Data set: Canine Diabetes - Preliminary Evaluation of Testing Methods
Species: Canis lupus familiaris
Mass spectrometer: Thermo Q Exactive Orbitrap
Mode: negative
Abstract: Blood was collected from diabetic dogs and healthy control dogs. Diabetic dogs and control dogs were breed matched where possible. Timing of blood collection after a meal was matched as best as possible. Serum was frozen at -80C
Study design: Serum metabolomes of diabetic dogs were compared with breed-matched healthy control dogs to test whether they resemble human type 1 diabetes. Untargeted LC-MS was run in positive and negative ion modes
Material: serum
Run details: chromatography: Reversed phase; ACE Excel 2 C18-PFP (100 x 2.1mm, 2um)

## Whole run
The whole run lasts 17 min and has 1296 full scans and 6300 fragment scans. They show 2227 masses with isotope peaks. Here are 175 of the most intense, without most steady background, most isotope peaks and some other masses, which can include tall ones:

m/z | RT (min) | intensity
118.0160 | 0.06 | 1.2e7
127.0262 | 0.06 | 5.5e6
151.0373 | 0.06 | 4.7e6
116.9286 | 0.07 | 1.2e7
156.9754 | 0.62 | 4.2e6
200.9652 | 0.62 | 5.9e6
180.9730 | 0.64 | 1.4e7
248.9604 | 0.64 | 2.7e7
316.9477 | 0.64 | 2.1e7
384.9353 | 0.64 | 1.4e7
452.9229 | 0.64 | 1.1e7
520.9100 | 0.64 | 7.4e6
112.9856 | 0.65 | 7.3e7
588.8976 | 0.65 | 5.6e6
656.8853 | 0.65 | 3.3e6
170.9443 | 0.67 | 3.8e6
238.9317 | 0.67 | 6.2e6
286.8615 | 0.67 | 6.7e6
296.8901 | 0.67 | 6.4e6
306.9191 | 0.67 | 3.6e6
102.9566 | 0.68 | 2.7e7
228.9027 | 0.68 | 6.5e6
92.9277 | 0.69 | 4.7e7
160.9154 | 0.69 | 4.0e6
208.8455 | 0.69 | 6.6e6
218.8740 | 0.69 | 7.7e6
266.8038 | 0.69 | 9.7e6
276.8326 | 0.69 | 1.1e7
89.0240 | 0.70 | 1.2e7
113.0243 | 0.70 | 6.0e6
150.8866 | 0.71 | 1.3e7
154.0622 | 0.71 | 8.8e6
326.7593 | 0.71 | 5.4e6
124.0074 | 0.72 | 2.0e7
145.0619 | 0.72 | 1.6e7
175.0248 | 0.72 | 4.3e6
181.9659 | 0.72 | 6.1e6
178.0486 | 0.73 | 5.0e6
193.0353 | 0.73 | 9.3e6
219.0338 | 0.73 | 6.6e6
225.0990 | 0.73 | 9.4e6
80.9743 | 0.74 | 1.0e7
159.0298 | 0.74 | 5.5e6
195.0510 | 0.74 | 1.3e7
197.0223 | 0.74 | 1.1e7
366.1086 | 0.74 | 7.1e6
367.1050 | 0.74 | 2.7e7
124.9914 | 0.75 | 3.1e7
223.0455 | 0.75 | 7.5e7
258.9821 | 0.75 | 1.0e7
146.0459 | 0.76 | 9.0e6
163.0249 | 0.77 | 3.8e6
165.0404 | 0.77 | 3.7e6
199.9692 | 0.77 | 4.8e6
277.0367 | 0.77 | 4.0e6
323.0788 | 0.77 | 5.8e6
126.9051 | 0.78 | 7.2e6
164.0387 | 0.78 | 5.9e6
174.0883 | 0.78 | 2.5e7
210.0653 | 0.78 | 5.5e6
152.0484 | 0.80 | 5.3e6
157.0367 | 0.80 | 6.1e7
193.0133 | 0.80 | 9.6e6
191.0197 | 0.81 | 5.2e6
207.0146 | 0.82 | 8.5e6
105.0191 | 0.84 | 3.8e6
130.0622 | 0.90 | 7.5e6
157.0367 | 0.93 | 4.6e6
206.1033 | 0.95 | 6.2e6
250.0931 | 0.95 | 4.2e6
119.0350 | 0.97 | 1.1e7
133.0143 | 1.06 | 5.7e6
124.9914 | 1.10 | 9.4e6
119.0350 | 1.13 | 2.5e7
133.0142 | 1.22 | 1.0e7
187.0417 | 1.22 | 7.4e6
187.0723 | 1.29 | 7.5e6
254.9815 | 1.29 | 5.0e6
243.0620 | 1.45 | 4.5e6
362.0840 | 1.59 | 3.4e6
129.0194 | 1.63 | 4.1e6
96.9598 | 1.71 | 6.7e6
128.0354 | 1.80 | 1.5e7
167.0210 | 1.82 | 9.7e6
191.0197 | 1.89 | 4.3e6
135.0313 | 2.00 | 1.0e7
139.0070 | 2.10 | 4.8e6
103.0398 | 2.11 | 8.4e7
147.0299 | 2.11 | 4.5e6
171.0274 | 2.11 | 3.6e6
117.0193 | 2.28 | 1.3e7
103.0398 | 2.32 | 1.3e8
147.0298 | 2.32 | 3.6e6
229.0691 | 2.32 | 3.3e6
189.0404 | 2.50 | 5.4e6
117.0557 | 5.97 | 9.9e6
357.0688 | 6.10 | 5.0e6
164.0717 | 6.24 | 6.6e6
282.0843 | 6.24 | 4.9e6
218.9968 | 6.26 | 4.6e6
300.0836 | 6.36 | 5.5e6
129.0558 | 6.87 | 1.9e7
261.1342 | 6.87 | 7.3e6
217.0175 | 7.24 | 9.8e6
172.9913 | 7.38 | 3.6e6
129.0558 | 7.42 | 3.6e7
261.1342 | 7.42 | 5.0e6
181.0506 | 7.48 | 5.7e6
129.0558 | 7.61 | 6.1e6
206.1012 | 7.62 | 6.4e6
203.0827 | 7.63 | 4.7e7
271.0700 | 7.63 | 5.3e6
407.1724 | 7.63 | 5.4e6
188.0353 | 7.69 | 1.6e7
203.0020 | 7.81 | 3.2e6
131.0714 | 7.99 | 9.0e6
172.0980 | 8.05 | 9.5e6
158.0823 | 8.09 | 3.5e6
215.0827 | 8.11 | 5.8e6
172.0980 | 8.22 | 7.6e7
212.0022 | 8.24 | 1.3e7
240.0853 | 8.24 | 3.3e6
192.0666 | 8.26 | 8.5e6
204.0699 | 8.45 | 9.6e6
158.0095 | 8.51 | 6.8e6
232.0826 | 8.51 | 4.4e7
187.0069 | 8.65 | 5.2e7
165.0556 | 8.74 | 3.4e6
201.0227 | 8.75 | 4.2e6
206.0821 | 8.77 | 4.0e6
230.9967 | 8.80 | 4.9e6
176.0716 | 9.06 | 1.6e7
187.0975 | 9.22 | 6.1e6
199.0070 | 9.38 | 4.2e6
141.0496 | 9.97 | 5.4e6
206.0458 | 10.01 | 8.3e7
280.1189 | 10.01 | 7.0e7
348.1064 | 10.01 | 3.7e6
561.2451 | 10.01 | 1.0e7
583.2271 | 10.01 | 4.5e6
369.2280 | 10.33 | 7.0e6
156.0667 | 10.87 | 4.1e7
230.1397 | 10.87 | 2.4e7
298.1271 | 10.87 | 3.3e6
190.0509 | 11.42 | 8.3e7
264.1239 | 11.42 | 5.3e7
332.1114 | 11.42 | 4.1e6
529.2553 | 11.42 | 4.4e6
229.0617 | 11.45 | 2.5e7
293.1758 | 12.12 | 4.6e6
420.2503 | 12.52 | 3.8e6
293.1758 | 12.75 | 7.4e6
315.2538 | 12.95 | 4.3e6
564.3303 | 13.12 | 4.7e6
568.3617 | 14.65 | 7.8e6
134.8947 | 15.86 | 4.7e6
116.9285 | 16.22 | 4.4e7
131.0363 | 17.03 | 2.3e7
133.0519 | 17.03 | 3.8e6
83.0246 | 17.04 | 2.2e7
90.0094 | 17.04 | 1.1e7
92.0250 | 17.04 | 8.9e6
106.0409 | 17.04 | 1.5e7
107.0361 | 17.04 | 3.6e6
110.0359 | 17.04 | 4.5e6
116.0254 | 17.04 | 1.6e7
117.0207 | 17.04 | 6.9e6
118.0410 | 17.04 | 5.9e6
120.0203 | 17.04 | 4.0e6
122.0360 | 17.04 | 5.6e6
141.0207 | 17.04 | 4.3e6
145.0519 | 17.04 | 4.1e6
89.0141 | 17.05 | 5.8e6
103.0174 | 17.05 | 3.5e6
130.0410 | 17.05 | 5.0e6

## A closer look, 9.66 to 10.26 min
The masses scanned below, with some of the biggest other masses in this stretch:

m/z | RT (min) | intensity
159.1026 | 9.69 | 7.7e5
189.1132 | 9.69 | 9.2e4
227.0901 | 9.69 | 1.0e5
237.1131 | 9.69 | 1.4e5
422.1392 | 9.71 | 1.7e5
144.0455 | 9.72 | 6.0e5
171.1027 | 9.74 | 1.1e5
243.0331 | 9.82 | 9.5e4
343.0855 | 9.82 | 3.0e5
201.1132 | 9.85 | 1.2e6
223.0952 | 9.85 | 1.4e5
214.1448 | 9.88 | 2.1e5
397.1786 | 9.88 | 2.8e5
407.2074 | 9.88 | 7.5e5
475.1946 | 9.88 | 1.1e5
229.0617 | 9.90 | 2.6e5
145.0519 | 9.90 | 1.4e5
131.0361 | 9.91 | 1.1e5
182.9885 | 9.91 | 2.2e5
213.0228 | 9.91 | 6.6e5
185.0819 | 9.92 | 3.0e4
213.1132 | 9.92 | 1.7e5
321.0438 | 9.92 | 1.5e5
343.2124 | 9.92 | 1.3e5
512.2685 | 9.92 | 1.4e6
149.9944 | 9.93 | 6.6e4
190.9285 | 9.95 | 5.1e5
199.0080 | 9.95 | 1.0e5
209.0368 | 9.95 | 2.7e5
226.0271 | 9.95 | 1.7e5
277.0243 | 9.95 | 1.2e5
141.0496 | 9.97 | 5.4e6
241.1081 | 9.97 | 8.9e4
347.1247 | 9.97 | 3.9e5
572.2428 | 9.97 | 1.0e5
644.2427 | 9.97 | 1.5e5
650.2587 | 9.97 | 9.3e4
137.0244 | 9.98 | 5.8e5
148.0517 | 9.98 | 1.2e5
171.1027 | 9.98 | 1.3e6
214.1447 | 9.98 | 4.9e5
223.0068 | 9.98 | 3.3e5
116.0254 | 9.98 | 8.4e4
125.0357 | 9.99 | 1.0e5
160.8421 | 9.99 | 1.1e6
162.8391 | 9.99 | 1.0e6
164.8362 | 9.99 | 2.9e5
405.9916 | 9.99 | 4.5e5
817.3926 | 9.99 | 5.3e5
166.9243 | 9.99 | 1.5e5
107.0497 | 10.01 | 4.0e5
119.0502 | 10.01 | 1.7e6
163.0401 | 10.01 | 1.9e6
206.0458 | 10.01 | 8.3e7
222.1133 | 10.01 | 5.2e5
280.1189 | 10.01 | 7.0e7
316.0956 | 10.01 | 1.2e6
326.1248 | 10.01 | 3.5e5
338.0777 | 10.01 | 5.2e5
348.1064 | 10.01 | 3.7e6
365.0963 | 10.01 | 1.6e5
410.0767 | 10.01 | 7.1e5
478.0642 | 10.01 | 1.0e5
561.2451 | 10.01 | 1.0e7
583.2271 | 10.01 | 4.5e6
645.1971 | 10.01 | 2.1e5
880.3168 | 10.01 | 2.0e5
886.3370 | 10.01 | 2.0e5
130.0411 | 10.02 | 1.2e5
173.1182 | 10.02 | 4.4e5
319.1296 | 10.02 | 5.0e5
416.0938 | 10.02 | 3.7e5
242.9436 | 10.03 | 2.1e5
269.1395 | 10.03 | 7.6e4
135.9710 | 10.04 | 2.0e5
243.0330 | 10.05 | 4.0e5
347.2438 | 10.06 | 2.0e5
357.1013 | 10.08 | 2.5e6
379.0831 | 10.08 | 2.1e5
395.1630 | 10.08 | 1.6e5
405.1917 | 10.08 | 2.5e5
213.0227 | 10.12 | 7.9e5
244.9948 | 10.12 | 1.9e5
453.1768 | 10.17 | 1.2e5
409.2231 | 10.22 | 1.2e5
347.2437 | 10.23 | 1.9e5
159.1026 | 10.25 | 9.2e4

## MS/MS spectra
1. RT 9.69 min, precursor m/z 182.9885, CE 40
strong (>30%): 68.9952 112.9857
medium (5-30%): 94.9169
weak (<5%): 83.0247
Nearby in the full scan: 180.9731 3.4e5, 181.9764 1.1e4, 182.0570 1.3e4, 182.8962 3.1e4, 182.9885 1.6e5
Ion formula C3HF6O2-; adduct and structure open. Likely class: Organooxygen compounds.
Assigned peaks: 112.9857 C2F3O2- | 68.9952 CF3-

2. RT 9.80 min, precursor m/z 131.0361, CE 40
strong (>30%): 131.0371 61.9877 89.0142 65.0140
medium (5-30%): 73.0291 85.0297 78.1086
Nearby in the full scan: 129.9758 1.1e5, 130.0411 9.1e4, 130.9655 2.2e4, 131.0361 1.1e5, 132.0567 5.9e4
The ion at 65.0140 would be the monomer if this is a proton-bound dimer. Mass differences fit CH2O2 to 85.0297.

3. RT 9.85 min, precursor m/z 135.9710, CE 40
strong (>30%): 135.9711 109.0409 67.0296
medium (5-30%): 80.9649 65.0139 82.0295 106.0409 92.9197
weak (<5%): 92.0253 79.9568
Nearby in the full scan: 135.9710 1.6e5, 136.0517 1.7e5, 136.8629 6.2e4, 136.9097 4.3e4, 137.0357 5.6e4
Ion C2H2NO4S-, likely [M-H]- of C2H3NO4S; structure open. The spectrum may be mixed.

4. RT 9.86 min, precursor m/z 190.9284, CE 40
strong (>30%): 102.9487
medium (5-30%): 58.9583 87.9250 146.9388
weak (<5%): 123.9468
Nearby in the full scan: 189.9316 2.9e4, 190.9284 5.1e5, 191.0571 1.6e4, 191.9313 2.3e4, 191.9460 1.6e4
Reads as inorganic or metal-containing ion.

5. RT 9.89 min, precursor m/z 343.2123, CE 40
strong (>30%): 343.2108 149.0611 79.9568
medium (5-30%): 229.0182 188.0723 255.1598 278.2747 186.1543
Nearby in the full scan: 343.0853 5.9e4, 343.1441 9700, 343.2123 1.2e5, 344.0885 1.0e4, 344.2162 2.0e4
Ion formula probably C18H31O6-.

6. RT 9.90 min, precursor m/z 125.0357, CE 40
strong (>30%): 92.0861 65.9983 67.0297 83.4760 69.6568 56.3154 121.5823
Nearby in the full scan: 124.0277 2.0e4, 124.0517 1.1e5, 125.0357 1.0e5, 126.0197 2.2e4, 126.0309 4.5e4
Ion C5H5N2O2-, likely [M-H]- of C5H6N2O2; structure open. Some main peaks are unassigned, so the spectrum may be mixed.

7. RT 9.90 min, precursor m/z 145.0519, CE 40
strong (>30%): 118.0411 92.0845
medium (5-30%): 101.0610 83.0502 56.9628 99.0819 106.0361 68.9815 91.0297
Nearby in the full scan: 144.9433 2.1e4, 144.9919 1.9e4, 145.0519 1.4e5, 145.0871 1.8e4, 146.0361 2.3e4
Ion formula C7H5N4-; adduct and structure open. This scan alone may not settle the call.

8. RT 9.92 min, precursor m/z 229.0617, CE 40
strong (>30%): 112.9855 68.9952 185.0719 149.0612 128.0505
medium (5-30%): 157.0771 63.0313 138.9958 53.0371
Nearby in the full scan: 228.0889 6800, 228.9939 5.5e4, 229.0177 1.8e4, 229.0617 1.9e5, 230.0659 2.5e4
Ion formula probably C12H9N2O3-. Some main peaks are unassigned, so the spectrum may be mixed.

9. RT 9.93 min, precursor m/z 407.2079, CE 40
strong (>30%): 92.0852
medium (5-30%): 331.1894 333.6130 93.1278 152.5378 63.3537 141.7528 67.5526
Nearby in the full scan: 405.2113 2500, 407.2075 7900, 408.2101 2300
Ion formula C22H31O7-; adduct and structure open. This scan alone may not settle the call. Some main peaks are unassigned, so the spectrum may be mixed.

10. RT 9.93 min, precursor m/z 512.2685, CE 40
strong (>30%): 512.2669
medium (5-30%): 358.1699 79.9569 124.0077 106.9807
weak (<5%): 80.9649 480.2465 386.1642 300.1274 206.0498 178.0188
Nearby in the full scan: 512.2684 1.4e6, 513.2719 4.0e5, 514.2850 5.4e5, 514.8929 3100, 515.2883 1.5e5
[M-H]- of C26H43NO7S; a weak lead is 7-oxo-taurodeoxycholate, CC(CCC(=O)NCCS(=O)(=O)O)C1CCC2C3C(=O)CC4CC(O)CCC4(C)C3CC(O)C12C or something close to it.
Assigned peaks: 512.2669 C26H42NO7S- precursor | 386.1642 C18H28NO6S- | 358.1699 C17H28NO5S- | 300.1274 C14H22NO4S- | 124.0077 C2H6NO3S- | 106.9807 C2H3O3S- | 80.9649 HO3S-
Candidates for C26H43NO7S [M-H]-, with the chance of each: 7-oxo-taurodeoxycholate, CC(CCC(=O)NCCS(=O)(=O)O)C1CCC2C3C(=O)CC4CC(O)CCC4(C)C3CC(O)C12C 18% | CC(C=CC(=O)NCCS(=O)(=O)O)C1CCC2C3C(O)C(O)C4CC(O)CCC4(C)C3CCC12C 11% | CC(CCC(=O)NCCS(=O)(=O)O)C1CCC23C4C(CC(O)C12C)C1(C)CCC(O)CC1CC43O 4% | other 67%

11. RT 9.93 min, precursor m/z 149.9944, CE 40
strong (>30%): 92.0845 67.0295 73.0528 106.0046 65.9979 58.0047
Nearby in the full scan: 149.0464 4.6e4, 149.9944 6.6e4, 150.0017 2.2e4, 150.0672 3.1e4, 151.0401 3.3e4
Reads as inorganic or metal-containing ion. This scan alone may not settle the call. The spectrum may be mixed.

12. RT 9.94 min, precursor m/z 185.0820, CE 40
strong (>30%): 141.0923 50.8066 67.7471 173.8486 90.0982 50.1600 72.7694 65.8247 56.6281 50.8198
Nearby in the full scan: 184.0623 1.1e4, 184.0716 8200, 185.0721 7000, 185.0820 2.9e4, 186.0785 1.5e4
Ion C9H13O4-, likely [M-H]- of C9H14O4; structure open. Some main peaks are unassigned, so the spectrum may be mixed.

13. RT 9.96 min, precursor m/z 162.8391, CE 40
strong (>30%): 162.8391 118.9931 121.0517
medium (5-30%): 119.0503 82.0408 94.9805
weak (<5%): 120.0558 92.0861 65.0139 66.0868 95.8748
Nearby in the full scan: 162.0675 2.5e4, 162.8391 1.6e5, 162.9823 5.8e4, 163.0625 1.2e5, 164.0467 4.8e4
Unknown. The spectrum may be mixed.

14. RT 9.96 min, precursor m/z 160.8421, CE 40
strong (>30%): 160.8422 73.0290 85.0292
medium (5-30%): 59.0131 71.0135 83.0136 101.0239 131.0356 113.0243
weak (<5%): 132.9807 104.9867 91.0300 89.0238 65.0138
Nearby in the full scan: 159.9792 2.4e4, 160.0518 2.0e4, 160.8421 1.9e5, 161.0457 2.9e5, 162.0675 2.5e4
Unassigned. The spectrum may be mixed.

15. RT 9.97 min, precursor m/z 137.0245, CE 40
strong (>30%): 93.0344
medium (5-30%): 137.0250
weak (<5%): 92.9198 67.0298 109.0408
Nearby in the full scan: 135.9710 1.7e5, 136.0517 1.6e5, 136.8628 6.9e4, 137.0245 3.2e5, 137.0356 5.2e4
Ion C7H5O3-, likely [M-H]- of C7H6O3; structure open.
Assigned peaks: 137.0250 C7H5O3- precursor | 93.0344 C6H5O-
Candidates for C7H6O3 [M-H]-, with the chance of each: Salicylic acid, O=C(O)c1ccccc1O 18% | 4-Hydroxybenzoic acid, O=C(O)c1ccc(O)cc1 18% | 3-hydroxybenzoic acid, O=C(O)c1cccc(O)c1 5% | other 59%

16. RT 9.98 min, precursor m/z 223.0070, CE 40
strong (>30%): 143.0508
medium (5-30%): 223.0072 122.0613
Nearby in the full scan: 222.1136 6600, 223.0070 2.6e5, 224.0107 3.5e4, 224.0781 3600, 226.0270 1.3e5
Ion C10H7O4S-, likely [M-H]- of C10H8O4S; structure open.
Assigned peaks: 223.0072 C10H7O4S- precursor | 143.0508 C10H7O-
Candidates for C10H8O4S [M-H]-, with the chance of each: 2-naphthyl sulfate, O=S(=O)(O)Oc1ccc2ccccc2c1 19% | naphthalen-1-yl hydrogen sulfate, O=S(=O)(O)Oc1cccc2ccccc12 9% | other 72%

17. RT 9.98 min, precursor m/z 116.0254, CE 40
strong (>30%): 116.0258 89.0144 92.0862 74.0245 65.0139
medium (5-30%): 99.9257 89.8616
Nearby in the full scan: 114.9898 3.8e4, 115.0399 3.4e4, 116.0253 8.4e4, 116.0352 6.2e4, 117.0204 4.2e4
Ion C6H2N3-, likely [M-H]- of C6H3N3; structure open.

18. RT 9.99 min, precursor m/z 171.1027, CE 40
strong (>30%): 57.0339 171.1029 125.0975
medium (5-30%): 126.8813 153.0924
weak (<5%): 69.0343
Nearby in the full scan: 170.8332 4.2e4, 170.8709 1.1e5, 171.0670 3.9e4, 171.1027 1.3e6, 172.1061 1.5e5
Ion formula C9H15O3-; adduct and structure open.
Assigned peaks: 171.1029 C9H15O3- precursor | 153.0924 C9H13O2- | 125.0975 C8H13O- | 57.0339 C3H5O-

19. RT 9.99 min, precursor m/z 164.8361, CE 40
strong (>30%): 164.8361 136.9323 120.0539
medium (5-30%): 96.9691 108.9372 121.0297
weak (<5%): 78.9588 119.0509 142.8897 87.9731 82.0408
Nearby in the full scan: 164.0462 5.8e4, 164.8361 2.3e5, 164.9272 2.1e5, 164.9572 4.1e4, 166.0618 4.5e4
Reads as inorganic or metal-containing ion. This scan alone may not settle the call. The spectrum may be mixed.

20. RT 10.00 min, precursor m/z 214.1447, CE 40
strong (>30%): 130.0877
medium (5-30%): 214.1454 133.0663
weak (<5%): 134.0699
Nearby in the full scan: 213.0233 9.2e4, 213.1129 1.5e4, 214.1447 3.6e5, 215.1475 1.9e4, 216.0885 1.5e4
Ion C11H20NO3-, likely [M-H]- of C11H21NO3; structure open. Likely class: Carboxylic acids and derivatives.
Assigned peaks: 214.1454 C11H20NO3- precursor | 133.0663 C9H9O- | 130.0877 C6H12NO2-

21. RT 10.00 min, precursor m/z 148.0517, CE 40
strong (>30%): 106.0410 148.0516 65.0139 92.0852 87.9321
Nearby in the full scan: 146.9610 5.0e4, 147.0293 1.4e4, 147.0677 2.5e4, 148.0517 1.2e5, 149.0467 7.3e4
Ion C7H6N3O-, likely [M-H]- of C7H7N3O; structure open.
Assigned peaks: 148.0516 C7H6N3O- precursor | 106.0410 C5H4N3- | 65.0139 C3HN2-
Candidates for C7H7N3O [M-H]-, with the chance of each: 1-(2-oxopropyl)pyrazole-4-carbonitrile, CC(=O)Cn1cc(C#N)cn1 7% | 7-methyl-8H-imidazo[1,2-a]pyrimidin-5-one, Cc1cc(=O)n2ccnc2[nH]1 4% | 3-(1H-pyrrol-2-yl)-1,4-dihydropyrazol-5-one, O=C1CC(c2ccc[nH]2)=NN1 3% | other 86%

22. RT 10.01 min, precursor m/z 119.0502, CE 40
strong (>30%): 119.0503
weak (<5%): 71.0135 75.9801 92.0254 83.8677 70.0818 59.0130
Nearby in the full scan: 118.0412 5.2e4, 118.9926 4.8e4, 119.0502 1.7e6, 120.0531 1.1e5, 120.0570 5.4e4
Ion formula probably C8H7O-.

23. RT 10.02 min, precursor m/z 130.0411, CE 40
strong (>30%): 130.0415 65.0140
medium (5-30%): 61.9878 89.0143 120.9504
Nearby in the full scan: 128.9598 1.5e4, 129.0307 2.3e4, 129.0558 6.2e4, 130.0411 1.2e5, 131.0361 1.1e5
Ion formula probably C7H4N3-.
Assigned peaks: 130.0415 C7H4N3- precursor | 65.0140 C3HN2-

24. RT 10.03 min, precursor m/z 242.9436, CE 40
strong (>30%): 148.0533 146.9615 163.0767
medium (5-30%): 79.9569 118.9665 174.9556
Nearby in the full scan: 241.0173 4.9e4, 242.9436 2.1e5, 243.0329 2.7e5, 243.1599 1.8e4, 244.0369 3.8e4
Reads as inorganic or metal-containing ion. This scan alone may not settle the call. The spectrum may be mixed.

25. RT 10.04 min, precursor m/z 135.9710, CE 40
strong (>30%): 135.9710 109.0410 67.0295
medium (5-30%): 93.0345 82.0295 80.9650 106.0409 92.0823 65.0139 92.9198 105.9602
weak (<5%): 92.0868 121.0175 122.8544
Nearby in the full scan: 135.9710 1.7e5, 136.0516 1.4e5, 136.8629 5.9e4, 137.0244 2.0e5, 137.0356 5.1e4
Ion formula probably C2H2NO4S-. This scan alone may not settle the call. Some main peaks are unassigned, so the spectrum may be mixed.

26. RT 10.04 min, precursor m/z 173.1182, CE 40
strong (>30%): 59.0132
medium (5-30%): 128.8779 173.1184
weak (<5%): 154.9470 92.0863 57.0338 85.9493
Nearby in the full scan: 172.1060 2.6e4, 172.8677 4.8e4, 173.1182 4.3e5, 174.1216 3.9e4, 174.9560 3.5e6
Ion C9H17O3-, likely [M-H]- of C9H18O3; structure open.
Assigned peaks: 173.1184 C9H17O3- precursor | 59.0132 C2H3O2-

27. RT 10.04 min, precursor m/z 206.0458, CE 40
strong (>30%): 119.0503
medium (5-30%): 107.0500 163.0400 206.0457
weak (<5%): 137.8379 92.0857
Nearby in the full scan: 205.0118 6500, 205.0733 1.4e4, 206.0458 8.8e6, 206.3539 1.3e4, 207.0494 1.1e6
Ion C10H8NO4-, likely [M-H]- of C10H9NO4; structure open.
Assigned peaks: 206.0457 C10H8NO4- precursor | 163.0400 C9H7O3- | 119.0503 C8H7O- | 107.0500 C7H7O-

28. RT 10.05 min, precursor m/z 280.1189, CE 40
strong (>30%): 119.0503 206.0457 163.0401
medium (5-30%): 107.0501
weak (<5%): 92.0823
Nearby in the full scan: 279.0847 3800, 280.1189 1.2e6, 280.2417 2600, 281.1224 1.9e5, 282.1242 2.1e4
Likely CC(C)(C)OC(=O)NC(Cc1ccc(O)cc1)C(=O)O or a close isomer (C14H19NO5, [M-H]-).
Assigned peaks: 206.0457 C10H8NO4- | 163.0401 C9H7O3- | 119.0503 C8H7O- | 107.0501 C7H7O-
Candidates for C14H19NO5 [M-H]-, with the chance of each: CC(C)(C)OC(=O)NC(Cc1ccc(O)cc1)C(=O)O 38% | CC(C)(C)OC(=O)NC(Cc1cccc(O)c1)C(=O)O 4% | other 58%

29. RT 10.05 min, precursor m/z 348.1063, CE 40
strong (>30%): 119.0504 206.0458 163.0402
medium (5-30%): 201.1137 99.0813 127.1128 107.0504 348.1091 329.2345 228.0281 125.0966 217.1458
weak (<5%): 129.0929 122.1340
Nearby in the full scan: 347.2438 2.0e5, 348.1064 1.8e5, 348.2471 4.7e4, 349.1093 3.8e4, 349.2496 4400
Appears at about the same time as scan 28, and together they fit one molecule, C14H19NO5, as [M-H]- there and [M-H+HCOONa]- here. Likely CC(C)(C)OC(=O)NC(Cc1ccc(O)cc1)C(=O)O or a close isomer (C14H19NO5, [M-H+HCOONa]-). Another ion of the same compound would help confirm this.
Assigned peaks: 348.1091 C15H19NNaO7- precursor | 228.0281 C10H7NNaO4- | 206.0458 C10H8NO4- | 201.1137 C10H17O4- | 163.0402 C9H7O3- | 129.0929 C7H13O2- | 127.1128 C8H15O- | 125.0966 C8H13O- | 119.0504 C8H7O- | 107.0504 C7H7O- | 99.0813 C6H11O-

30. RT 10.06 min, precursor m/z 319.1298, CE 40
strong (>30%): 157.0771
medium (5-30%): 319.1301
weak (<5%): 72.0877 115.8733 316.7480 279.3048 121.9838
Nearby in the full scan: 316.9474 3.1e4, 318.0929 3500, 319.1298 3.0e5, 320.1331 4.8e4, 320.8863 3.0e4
Ion formula probably C16H19N2O5-.
Assigned peaks: 319.1301 C16H19N2O5- precursor | 157.0771 C10H9N2-

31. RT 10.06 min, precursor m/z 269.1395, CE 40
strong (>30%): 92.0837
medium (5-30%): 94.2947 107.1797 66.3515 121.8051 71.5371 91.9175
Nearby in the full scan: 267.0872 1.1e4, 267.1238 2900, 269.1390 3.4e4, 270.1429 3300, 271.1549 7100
Ion formula C14H21O5-; adduct and structure open. This scan alone may not settle the call. Some main peaks are unassigned, so the spectrum may be mixed.

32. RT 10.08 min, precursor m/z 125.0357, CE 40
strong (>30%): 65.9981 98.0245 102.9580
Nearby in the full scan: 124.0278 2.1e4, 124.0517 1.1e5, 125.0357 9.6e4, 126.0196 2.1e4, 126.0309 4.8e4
Ion C5H5N2O2-, likely [M-H]- of C5H6N2O2; structure open.
Assigned peaks: 98.0245 C4H4NO2- | 65.9981 C3NO-

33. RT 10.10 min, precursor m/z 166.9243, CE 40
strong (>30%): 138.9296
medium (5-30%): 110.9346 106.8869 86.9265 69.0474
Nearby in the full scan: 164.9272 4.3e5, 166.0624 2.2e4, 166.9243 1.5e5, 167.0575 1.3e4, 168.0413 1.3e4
Reads as inorganic or metal-containing ion.

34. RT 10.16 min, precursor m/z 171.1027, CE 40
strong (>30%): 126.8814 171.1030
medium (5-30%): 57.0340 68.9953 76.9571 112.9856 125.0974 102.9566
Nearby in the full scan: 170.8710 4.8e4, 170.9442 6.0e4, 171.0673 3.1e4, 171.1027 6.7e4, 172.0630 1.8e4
Ion formula C9H15O3-; adduct and structure open. This scan alone may not settle the call. Some main peaks are unassigned, so the spectrum may be mixed. The spectrum may be mixed.

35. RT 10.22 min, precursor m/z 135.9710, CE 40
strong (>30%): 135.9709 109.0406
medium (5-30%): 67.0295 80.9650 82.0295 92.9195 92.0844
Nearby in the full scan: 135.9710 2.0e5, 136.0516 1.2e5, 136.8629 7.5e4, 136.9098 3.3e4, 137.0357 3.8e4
Ion C2H2NO4S-, likely [M-H]- of C2H3NO4S; structure open.

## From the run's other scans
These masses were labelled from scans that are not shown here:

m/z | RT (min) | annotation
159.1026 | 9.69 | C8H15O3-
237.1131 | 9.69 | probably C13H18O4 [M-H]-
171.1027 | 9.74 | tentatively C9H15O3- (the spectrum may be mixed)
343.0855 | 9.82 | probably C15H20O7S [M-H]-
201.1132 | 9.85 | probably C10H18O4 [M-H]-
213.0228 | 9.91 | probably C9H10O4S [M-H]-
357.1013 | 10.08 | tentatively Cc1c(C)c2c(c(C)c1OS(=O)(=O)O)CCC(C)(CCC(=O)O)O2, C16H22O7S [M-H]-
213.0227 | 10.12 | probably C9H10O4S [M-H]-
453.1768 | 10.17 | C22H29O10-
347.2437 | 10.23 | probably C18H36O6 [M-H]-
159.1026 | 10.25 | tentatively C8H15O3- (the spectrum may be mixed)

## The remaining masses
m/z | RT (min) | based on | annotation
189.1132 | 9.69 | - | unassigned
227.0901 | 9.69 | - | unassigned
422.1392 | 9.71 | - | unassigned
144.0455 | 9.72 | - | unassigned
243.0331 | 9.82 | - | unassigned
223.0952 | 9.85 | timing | probably [M+Na-2H]- of the molecule that gives 201.1132 (C10H18O4)
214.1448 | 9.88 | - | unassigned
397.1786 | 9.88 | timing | probably [M+Cl]- of the molecule that gives 407.2074 (C21H30O5)
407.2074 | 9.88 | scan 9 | probably C22H31O7- (the spectrum may be mixed), which with 397.1786 and 475.1946 fits [M+HCOO]- of C21H30O5
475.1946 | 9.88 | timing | probably [M+HCOO+HCOONa]- of the molecule that gives 407.2074 (C21H30O5)
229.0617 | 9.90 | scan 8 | tentatively C12H9N2O3- (the spectrum may be mixed)
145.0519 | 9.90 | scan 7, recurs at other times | probably C7H5N4- (perhaps background, or a peak's tail)
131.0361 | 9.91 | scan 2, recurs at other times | unassigned (perhaps background, or a peak's tail)
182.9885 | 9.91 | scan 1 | C3HF6O2-
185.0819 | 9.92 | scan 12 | probably C9H14O4 [M-H]- (the spectrum may be mixed)
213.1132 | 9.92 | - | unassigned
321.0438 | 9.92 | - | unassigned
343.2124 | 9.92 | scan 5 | tentatively C18H31O6-
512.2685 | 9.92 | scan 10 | tentatively 7-oxo-taurodeoxycholate or an isomer, C26H43NO7S [M-H]-
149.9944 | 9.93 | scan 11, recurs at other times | probably an inorganic or metal-containing ion (perhaps background, or a peak's tail)
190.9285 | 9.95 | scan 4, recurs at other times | probably an inorganic or metal-containing ion (perhaps background, or a peak's tail)
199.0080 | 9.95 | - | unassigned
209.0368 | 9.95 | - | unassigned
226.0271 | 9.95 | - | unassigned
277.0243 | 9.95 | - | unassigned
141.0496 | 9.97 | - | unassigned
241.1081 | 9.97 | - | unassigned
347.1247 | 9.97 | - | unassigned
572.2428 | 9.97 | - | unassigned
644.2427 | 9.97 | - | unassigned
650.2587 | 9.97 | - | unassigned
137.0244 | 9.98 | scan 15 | probably C7H6O3 [M-H]-
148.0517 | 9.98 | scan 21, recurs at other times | probably C7H7N3O [M-H]- (perhaps background, or a peak's tail)
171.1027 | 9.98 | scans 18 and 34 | C9H15O3-
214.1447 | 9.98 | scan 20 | probably C11H21NO3 [M-H]-
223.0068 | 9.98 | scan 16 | probably C10H8O4S [M-H]-
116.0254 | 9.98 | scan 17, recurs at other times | probably C6H3N3 [M-H]- (perhaps background, or a peak's tail)
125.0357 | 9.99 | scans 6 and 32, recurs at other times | probably C5H6N2O2 [M-H]- (the spectrum may be mixed) (perhaps background, or a peak's tail)
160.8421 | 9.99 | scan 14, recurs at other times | unassigned (perhaps background, or a peak's tail)
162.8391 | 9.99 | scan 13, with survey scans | probably an isotope peak of 160.8421
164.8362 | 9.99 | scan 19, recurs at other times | probably an inorganic or metal-containing ion (perhaps background, or a peak's tail)
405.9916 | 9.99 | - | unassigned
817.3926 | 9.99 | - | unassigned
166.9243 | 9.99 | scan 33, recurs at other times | probably an inorganic or metal-containing ion (perhaps background, or a peak's tail)
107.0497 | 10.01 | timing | probably an in-source fragment of the molecule that gives 280.1189 (likely CC(C)(C)OC(=O)NC(Cc1ccc(O)cc1)C(=O)O or an isomer)
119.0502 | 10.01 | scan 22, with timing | C8H7O-, probably an in-source fragment of the molecule that gives 280.1189 (likely CC(C)(C)OC(=O)NC(Cc1ccc(O)cc1)C(=O)O or an isomer)
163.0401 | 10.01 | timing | probably an in-source fragment of the molecule that gives 280.1189 (likely CC(C)(C)OC(=O)NC(Cc1ccc(O)cc1)C(=O)O or an isomer)
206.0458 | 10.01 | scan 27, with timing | C10H8NO4-, probably an in-source fragment of the molecule that gives 280.1189 (likely CC(C)(C)OC(=O)NC(Cc1ccc(O)cc1)C(=O)O or an isomer)
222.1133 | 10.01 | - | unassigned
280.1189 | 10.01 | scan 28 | likely CC(C)(C)OC(=O)NC(Cc1ccc(O)cc1)C(=O)O or an isomer, C14H19NO5 [M-H]-
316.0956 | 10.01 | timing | probably [M+Cl]- of the molecule that gives 280.1189 (likely CC(C)(C)OC(=O)NC(Cc1ccc(O)cc1)C(=O)O or an isomer)
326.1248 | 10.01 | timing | probably [M+HCOO]- of the molecule that gives 280.1189 (likely CC(C)(C)OC(=O)NC(Cc1ccc(O)cc1)C(=O)O or an isomer)
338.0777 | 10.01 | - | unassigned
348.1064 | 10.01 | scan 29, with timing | probably [M-H+HCOONa]- of the molecule that gives 280.1189 (likely CC(C)(C)OC(=O)NC(Cc1ccc(O)cc1)C(=O)O or an isomer)
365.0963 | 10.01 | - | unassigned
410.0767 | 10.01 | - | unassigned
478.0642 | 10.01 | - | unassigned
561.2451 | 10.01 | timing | probably [2M-H]- of the molecule that gives 280.1189 (likely CC(C)(C)OC(=O)NC(Cc1ccc(O)cc1)C(=O)O or an isomer)
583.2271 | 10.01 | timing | probably [2M+Na-2H]- of the molecule that gives 280.1189 (likely CC(C)(C)OC(=O)NC(Cc1ccc(O)cc1)C(=O)O or an isomer)
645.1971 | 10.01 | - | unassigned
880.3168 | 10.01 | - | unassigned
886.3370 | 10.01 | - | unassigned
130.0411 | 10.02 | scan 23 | tentatively C7H4N3-
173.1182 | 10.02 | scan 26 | probably C9H18O3 [M-H]-
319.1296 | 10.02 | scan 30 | tentatively C16H19N2O5-
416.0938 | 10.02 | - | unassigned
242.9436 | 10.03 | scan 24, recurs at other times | probably an inorganic or metal-containing ion (perhaps background, or a peak's tail)
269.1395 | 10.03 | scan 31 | probably C14H21O5- (the spectrum may be mixed)
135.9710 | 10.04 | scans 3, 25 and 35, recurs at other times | probably C2H3NO4S [M-H]- (the spectrum may be mixed) (perhaps background, or a peak's tail)
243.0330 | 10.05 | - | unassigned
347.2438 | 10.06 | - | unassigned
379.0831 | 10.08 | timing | probably [M+Na-2H]- of the molecule that gives 357.1013 (C16H22O7S)
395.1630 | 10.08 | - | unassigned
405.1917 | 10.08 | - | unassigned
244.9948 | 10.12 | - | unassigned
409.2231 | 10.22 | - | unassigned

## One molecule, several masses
- At 9.85 min, 2 masses probably come from one molecule, C10H18O4: 201.1132 [M-H]- and 223.0952 [M+Na-2H]-.
- At 9.88 min, 3 masses probably come from one molecule, C21H30O5: 407.2074 [M+HCOO]-, 397.1786 [M+Cl]- and 475.1946 [M+HCOO+HCOONa]-.
- At 10.01 min, 10 masses probably come from one molecule, likely CC(C)(C)OC(=O)NC(Cc1ccc(O)cc1)C(=O)O or an isomer (C14H19NO5): 280.1189 [M-H]-, 326.1248 [M+HCOO]-, 316.0956 [M+Cl]-, 348.1064 [M-H+HCOONa]-, 561.2451 [2M-H]-, 583.2271 [2M+Na-2H]-, 107.0497 fragment, 119.0502 fragment, 163.0401 fragment and 206.0458 fragment.
- At 10.08 min, 2 masses probably come from one molecule, tentatively Cc1c(C)c2c(c(C)c1OS(=O)(=O)O)CCC(C)(CCC(=O)O)O2 (C16H22O7S): 357.1013 [M-H]- and 379.0831 [M+Na-2H]-.